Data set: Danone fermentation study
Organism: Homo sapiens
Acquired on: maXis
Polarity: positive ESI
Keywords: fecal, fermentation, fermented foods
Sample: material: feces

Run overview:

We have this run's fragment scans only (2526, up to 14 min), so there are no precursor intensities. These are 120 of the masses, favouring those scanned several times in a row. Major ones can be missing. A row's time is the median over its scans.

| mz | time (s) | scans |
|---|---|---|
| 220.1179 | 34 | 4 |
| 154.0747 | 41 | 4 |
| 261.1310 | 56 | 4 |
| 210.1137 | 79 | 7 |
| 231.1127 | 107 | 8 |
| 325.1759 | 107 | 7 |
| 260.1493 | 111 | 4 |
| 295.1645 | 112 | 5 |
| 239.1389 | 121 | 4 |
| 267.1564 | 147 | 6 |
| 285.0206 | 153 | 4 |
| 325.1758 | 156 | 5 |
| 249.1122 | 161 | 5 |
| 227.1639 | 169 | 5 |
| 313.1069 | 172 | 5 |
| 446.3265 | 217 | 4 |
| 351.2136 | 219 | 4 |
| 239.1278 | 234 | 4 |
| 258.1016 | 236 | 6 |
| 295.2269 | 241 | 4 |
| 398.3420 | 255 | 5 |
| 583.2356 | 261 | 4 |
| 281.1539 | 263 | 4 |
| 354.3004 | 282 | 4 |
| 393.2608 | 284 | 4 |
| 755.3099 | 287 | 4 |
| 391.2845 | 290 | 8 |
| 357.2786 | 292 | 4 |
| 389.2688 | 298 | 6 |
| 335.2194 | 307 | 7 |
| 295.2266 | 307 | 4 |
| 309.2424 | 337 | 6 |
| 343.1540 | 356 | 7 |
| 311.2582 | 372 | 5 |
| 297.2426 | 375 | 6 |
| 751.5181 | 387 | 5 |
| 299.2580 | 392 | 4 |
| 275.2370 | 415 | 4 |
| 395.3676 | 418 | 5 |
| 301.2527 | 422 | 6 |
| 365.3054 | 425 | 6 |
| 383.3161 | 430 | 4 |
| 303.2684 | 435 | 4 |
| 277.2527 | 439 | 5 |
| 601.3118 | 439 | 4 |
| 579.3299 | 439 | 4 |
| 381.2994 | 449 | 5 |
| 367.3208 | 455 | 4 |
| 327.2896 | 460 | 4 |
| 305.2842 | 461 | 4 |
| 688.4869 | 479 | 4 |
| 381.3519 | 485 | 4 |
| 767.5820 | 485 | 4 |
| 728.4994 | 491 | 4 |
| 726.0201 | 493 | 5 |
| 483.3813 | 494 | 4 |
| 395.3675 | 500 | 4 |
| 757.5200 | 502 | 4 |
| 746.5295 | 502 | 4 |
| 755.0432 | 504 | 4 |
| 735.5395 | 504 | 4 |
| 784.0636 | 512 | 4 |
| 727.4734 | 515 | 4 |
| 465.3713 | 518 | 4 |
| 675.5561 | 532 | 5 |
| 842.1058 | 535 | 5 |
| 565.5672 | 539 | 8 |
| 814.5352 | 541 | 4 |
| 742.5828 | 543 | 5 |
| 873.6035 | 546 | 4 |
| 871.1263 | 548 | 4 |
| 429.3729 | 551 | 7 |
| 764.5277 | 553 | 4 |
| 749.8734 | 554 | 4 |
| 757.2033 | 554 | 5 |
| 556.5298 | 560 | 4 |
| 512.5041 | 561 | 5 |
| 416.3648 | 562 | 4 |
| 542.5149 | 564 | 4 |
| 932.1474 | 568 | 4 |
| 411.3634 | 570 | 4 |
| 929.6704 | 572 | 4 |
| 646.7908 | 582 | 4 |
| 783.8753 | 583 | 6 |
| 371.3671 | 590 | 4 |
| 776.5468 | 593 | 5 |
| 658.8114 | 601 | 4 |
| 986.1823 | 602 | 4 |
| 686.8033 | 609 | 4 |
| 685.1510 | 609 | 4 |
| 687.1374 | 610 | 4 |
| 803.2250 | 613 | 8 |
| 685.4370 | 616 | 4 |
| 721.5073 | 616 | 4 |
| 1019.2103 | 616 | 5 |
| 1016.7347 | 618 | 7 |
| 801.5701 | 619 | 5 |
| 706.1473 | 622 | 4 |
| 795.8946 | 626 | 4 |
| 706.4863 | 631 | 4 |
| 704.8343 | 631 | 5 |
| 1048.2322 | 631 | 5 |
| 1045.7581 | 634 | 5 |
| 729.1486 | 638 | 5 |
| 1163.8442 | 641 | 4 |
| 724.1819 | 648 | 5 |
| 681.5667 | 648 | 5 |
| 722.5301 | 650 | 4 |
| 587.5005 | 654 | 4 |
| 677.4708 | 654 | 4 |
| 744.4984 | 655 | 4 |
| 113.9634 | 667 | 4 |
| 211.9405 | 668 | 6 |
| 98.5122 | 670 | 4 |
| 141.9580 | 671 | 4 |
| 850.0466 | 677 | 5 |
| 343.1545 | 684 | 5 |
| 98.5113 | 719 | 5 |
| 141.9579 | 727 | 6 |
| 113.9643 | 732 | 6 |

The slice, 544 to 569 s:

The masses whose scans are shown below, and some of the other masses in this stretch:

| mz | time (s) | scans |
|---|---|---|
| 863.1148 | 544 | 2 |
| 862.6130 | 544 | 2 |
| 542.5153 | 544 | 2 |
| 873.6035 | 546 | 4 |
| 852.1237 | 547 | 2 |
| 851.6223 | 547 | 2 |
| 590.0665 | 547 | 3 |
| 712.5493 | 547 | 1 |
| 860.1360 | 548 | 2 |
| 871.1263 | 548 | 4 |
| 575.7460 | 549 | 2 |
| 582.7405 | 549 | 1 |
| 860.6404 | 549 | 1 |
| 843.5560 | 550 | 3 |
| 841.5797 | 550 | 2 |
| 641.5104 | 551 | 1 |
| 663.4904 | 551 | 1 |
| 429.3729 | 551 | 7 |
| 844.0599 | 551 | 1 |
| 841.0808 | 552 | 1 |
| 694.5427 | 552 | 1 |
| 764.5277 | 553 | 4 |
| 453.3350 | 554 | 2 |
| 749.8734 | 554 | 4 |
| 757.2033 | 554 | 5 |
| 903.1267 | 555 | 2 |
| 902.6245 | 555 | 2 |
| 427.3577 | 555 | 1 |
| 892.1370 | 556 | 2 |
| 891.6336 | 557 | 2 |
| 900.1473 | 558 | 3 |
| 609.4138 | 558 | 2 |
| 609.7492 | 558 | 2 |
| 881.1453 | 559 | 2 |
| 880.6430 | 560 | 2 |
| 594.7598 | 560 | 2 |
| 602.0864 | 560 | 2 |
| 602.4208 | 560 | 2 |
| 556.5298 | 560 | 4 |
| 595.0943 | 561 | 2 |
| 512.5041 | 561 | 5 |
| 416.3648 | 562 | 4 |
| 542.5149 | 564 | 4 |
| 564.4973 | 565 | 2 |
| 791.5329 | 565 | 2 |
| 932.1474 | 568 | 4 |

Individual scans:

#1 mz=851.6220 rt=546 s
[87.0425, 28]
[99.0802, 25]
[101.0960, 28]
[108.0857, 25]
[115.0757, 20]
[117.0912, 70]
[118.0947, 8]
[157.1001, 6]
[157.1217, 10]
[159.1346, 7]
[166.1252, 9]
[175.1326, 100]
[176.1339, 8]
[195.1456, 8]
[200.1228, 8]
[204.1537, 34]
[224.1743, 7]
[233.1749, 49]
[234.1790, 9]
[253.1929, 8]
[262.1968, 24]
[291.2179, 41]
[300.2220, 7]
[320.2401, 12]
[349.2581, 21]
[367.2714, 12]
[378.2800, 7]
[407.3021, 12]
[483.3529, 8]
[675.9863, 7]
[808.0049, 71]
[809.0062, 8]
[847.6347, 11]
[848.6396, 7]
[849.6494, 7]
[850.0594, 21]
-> Small ions: 117.0912 C6H13O2+, 115.0757 C6H11O2+, 101.0960 C6H13O+.

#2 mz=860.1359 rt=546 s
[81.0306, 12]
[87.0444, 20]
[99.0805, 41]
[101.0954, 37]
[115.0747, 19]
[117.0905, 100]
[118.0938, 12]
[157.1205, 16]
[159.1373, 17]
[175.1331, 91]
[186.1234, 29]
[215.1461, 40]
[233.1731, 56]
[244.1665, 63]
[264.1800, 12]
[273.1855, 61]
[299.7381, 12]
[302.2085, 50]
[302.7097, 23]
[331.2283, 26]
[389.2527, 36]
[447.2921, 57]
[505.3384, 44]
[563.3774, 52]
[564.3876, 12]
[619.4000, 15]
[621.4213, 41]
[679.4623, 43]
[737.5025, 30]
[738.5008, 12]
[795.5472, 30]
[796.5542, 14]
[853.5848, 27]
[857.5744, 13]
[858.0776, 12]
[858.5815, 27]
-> Small ions: 99.0805 C6H11O+, 87.0444 C4H7O2+.

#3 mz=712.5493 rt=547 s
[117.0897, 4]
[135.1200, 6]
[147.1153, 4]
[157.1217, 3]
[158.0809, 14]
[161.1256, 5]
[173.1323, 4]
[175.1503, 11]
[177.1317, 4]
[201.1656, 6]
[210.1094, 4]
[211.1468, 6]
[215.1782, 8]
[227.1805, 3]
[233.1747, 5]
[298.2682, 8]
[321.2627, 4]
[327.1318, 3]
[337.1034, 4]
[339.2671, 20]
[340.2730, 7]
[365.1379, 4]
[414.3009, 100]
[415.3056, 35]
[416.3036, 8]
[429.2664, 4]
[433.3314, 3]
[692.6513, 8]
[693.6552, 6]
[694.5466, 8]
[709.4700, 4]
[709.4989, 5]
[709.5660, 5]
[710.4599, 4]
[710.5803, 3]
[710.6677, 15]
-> [M+H]+ of C44H73NO6; a weak lead is CCCCCC=CCC=CCCCCCCCC(=O)OC1CCC2(C)C(CCC3C2CC(O)C2(C)C(C(C)CCC(=O)NCC(=O)O)CCC32)C1 or something close to it. Likely class: Steroids and steroid derivatives. A better scan would help confirm this.
Annotated peaks:
414.3009 = C26H40NO3+
339.2671 = C24H35O+
233.1747 = C12H25O4+
215.1782 = C16H23+
211.1468 = C16H19+
158.0809 = C7H12NO3+

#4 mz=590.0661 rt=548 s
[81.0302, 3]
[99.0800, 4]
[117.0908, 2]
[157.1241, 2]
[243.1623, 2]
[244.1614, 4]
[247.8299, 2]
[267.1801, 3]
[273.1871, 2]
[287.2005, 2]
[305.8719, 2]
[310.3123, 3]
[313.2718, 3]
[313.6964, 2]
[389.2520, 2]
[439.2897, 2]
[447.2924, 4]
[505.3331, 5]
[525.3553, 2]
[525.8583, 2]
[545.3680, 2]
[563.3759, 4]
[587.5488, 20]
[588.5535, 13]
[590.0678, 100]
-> Likely inorganic or metal-containing ion. A better scan would help confirm this.

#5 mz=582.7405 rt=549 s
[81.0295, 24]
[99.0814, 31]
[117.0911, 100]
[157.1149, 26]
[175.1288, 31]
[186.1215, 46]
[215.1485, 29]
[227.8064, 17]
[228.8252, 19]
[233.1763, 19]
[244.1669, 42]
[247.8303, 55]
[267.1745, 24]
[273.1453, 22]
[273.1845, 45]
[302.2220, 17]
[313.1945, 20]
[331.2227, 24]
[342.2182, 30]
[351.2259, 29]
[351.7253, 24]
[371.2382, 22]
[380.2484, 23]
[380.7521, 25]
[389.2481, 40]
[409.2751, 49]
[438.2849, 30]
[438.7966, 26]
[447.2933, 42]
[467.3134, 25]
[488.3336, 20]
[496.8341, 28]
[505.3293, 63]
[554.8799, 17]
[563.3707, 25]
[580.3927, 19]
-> Small ions: 117.0911 C6H13O2+.

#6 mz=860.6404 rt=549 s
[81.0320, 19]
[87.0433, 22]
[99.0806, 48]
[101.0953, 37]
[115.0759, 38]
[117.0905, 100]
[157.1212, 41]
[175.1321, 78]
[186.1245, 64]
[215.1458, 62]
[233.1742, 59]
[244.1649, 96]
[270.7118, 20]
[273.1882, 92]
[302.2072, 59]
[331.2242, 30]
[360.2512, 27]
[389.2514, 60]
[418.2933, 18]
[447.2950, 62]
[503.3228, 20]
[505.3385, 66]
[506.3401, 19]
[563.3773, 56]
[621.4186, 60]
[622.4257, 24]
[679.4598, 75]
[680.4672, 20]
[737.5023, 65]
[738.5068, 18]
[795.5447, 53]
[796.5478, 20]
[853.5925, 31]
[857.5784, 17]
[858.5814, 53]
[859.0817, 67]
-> Small ions: 115.0759 C6H11O2+, 99.0806 C6H11O+, 87.0433 C4H7O2+.

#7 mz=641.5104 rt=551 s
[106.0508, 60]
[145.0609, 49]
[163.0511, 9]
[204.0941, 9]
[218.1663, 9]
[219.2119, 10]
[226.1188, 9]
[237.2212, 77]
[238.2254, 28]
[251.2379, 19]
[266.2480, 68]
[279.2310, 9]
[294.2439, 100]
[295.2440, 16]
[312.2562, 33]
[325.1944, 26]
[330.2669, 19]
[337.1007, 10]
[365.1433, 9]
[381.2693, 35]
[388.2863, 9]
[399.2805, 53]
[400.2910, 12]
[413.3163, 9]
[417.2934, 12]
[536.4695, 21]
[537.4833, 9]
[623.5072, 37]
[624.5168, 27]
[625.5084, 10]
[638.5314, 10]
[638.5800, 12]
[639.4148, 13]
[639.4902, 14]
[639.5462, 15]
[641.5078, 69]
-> C36H69N2O7+; most likely C36H68N2O7 as [M+H]+. No structure assigned. Likely class: Carboxylic acids and derivatives.
Annotated peaks:
641.5078 = precursor
417.2934 = C21H41N2O6+
330.2669 = C21H34N2O+•
325.1944 = C25H25+
312.2562 = C21H32N2+•
294.2439 = C18H32NO2+
279.2310 = C18H31O2+
266.2480 = C17H32NO+
251.2379 = C17H31O+
237.2212 = C16H29O+
145.0609 = C5H9N2O3+
Ranked candidates for C36H68N2O7 [M+H]+:
Topostin D (D640), CCCCCCCCCCCCCC(CC(=O)NCC(=O)NC(CO)C(=O)O)OC(=O)CCCCCCCCCCCC(C)C: 0.14
CC(C)CCCCCCCCCCCC(=O)OC(CCCCCCCCCCC(C)C)CC(=O)NCC(=O)NC(CO)C(=O)O: 0.14
NAGlySer 15:0/16:0, CCCCCCCCCCCCCCC(=O)OC(CCCCCCCC)CCCCCCC(=O)NCC(=O)NC(CO)C(=O)O: 0.04
not listed: 0.68

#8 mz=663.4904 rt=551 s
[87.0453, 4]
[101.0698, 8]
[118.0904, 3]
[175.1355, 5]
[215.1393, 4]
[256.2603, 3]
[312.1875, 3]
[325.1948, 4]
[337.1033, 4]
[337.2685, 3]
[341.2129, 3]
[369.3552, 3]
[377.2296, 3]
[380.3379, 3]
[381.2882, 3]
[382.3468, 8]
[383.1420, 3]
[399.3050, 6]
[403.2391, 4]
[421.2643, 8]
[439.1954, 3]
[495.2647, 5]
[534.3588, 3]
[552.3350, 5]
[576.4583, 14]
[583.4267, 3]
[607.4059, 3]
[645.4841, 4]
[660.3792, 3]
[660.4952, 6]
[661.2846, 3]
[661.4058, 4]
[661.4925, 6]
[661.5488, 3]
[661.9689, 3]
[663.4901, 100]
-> Appears at about the same time as scan 7, and the two masses fit one molecule, C36H68N2O7, as [M+H]+ there and [M+Na]+ here. That would make the ion C36H68N2NaO7+.

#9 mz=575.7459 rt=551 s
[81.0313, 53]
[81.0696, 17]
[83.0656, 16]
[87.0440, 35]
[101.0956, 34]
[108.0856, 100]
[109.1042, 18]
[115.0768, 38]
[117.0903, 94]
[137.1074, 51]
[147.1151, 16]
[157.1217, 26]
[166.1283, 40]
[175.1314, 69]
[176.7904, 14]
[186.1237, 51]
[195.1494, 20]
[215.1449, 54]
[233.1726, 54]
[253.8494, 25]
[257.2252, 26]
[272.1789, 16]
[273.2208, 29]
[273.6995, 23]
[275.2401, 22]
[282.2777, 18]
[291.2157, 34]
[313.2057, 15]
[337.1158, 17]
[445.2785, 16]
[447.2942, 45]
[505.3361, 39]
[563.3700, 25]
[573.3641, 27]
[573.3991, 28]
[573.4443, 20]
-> Small ions: 137.1074 C8H13N2+, 87.0440 C4H7O2+, 81.0696 C6H9+.

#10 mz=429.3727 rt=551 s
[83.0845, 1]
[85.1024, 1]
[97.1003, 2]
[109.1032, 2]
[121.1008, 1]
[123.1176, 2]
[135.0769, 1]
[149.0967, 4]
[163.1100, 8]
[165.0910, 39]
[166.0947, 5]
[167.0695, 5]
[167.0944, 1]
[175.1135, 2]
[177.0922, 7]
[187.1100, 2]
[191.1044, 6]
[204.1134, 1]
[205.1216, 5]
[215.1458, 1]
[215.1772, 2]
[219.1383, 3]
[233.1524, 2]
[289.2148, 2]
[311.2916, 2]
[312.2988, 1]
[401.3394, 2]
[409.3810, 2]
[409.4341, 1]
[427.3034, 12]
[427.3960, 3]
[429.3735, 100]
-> Composition C29H49O2+; not identified further. A better scan would help confirm this.
Annotated peaks:
429.3735 = precursor
401.3394 = C27H45O2+ (loss of C2H4)
289.2148 = C19H29O2+
233.1524 = C15H21O2+
219.1383 = C14H19O2+
205.1216 = C13H17O2+
165.0910 = C10H13O2+
149.0967 = C10H13O+
123.1176 = C9H15+
97.1003 = C7H13+

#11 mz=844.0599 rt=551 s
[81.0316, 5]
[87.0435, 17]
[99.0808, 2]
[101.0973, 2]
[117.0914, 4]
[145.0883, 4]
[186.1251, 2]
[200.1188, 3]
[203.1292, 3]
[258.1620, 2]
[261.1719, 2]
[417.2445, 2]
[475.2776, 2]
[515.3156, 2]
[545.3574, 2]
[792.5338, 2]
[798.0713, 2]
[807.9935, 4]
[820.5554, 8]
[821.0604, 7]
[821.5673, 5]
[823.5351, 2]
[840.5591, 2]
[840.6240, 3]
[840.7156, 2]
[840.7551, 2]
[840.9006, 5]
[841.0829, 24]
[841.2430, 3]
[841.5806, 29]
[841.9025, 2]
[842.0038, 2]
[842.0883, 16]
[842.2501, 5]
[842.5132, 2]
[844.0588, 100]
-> Small ions: 117.0914 C6H13O2+, 99.0808 C6H11O+, 87.0435 C4H7O2+.

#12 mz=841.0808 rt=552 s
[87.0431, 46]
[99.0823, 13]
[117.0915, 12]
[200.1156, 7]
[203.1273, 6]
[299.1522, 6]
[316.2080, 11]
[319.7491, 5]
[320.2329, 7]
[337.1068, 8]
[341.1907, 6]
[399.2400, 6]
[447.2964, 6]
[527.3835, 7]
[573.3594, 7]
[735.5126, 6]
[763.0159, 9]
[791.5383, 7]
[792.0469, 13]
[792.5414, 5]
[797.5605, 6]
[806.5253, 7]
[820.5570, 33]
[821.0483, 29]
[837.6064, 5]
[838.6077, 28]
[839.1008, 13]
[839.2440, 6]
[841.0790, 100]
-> Small ions: 117.0915 C6H13O2+, 87.0431 C4H7O2+.

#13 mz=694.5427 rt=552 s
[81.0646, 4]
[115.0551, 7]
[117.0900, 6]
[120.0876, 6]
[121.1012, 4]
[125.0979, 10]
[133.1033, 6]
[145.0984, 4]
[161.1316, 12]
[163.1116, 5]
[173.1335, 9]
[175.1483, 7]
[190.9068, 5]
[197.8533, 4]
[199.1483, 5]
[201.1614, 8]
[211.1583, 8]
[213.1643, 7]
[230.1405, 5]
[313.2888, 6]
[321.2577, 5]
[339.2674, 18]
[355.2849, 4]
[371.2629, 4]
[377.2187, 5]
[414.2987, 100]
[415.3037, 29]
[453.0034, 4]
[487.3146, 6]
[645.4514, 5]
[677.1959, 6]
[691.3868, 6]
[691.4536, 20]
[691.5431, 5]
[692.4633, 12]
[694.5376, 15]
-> Best ion formula, uncertain: C44H72NO5+. A better scan would help confirm this.
Annotated peaks:
694.5376 = precursor
414.2987 = C26H40NO3+
355.2849 = C21H39O4+
339.2674 = C24H35O+
321.2577 = C24H33+
313.2888 = C23H37+
213.1643 = C16H21+
199.1483 = C15H19+
175.1483 = C13H19+
163.1116 = C11H15O+
161.1316 = C12H17+
121.1012 = C9H13+
117.0900 = C6H13O2+

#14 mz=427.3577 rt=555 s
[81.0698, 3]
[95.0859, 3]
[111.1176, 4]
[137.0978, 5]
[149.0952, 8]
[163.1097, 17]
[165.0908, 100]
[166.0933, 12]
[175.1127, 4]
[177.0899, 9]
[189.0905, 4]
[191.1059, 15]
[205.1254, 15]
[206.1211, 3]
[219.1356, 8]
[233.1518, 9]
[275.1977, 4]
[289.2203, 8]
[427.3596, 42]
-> Composition C29H47O2+; not identified further. Likely class: Prenol lipids. A better scan would help confirm this.
Annotated peaks:
427.3596 = precursor
191.1059 = C12H15O2+
189.0905 = C12H13O2+
177.0899 = C11H13O2+
165.0908 = C10H13O2+
149.0952 = C10H13O+
Ranked candidates for C29H46O2 [M+H]+:
CC(C)=CCCC(C)=CCCC(C)CCCC1(C)CCc2c(C)c(O)c(C)c(C)c2O1: 0.39
not listed: 0.61

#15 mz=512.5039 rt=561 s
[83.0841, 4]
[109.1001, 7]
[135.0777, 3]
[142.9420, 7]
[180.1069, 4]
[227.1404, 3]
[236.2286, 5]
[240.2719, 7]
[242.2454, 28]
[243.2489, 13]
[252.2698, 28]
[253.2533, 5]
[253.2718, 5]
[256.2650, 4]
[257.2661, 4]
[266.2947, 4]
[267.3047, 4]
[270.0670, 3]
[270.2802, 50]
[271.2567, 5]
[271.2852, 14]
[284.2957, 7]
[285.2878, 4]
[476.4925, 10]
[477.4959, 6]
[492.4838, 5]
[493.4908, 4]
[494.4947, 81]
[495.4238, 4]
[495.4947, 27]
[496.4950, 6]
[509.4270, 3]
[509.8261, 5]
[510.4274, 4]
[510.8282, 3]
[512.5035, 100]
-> C32H66NO3+; most likely C32H65NO3 as [M+H]+. No structure assigned. A better scan would help confirm this.
Annotated peaks:
512.5035 = precursor
494.4947 = C32H64NO2+ (loss of H2O)
284.2957 = C18H38NO+
270.2802 = C17H36NO+
267.3047 = C19H39+
253.2533 = C17H33O+
109.1001 = C8H13+

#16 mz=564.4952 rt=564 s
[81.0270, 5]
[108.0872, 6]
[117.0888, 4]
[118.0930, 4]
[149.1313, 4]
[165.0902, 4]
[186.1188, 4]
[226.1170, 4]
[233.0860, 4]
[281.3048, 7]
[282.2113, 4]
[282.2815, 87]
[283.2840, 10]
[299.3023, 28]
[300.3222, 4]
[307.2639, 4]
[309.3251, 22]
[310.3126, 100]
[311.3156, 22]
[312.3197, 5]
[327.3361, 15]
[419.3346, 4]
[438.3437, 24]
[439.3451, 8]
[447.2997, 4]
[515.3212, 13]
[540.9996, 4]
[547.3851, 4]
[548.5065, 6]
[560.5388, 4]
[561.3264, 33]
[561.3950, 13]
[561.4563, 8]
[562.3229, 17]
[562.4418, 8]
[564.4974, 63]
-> Best ion formula, uncertain: C35H66NO4+. A better scan would help confirm this.

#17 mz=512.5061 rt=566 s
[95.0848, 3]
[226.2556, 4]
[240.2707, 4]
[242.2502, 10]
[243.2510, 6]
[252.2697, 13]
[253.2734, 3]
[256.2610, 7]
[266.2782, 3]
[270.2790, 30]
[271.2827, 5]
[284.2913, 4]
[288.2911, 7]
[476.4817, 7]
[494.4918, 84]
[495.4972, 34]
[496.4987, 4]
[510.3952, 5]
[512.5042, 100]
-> Best ion formula, uncertain: C32H66NO3+. A better scan would help confirm this.
Annotated peaks:
512.5042 = precursor
494.4918 = C32H64NO2+ (loss of H2O)
476.4817 = C32H62NO+ (loss of 2 H2O)
270.2790 = C17H36NO+

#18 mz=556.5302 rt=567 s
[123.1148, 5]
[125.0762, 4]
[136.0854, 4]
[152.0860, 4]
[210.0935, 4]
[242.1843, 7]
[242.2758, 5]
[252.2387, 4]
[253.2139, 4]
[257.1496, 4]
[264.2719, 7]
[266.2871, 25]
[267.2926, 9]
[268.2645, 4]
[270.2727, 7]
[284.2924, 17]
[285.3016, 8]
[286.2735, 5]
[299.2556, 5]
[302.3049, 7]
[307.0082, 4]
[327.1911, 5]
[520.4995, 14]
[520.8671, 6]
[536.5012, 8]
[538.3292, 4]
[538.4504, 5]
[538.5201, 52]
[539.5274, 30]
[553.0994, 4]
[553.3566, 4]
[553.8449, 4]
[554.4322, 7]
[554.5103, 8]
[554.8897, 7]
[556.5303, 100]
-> C34H70NO4+; most likely C34H69NO4 as [M+H]+. No structure assigned.

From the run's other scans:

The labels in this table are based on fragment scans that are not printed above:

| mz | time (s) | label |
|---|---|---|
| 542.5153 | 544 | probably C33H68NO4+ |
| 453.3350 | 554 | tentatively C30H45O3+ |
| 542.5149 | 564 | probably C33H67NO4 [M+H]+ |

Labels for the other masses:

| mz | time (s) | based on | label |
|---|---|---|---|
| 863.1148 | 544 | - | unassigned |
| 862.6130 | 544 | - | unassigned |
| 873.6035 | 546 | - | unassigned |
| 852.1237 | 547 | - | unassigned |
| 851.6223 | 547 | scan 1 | unassigned |
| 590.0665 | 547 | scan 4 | probably an inorganic or metal-containing ion |
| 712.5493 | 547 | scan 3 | tentatively CCCCCC=CCC=CCCCCCCCC(=O)OC1CCC2(C)C(CCC3C2CC(O)C2(C)C(C(C)CCC(=O)NCC(=O)O)CCC32)C1 or an isomer, C44H73NO6 [M+H]+ |
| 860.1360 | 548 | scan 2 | unassigned |
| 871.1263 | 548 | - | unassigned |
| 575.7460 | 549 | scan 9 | unassigned |
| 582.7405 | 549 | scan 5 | unassigned |
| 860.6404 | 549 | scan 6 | unassigned |
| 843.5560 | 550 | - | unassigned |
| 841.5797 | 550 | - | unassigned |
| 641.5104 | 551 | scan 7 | probably C36H68N2O7 [M+H]+ |
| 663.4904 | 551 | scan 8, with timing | probably [M+Na]+ of the molecule that gives 641.5104 (C36H68N2O7) |
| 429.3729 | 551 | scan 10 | probably C29H49O2+ |
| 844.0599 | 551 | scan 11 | unassigned |
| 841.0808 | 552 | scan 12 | unassigned |
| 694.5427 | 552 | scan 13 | tentatively C44H72NO5+ |
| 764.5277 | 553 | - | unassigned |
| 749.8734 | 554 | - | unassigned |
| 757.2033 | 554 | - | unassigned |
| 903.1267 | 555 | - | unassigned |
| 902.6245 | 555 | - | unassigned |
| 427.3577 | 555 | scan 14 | probably C29H47O2+ |
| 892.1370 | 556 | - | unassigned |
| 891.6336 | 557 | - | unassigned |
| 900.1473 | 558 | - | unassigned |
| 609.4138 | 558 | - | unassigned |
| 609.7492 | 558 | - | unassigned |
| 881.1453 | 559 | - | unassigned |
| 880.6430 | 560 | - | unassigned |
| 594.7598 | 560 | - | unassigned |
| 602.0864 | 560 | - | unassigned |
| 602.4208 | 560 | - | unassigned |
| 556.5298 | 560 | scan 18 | probably C34H69NO4 [M+H]+ |
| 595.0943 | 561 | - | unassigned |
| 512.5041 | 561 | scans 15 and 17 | probably C32H65NO3 [M+H]+ |
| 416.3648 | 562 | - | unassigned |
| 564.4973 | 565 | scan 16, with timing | tentatively C35H66NO4+, though it may just be [M+Na]+ of the molecule that gives 542.5149 (C33H67NO4) |
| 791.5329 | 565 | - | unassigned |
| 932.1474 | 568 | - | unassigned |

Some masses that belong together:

- At 551 s, 2 masses probably come from one molecule, C36H68N2O7: 641.5104 [M+H]+ and 663.4904 [M+Na]+.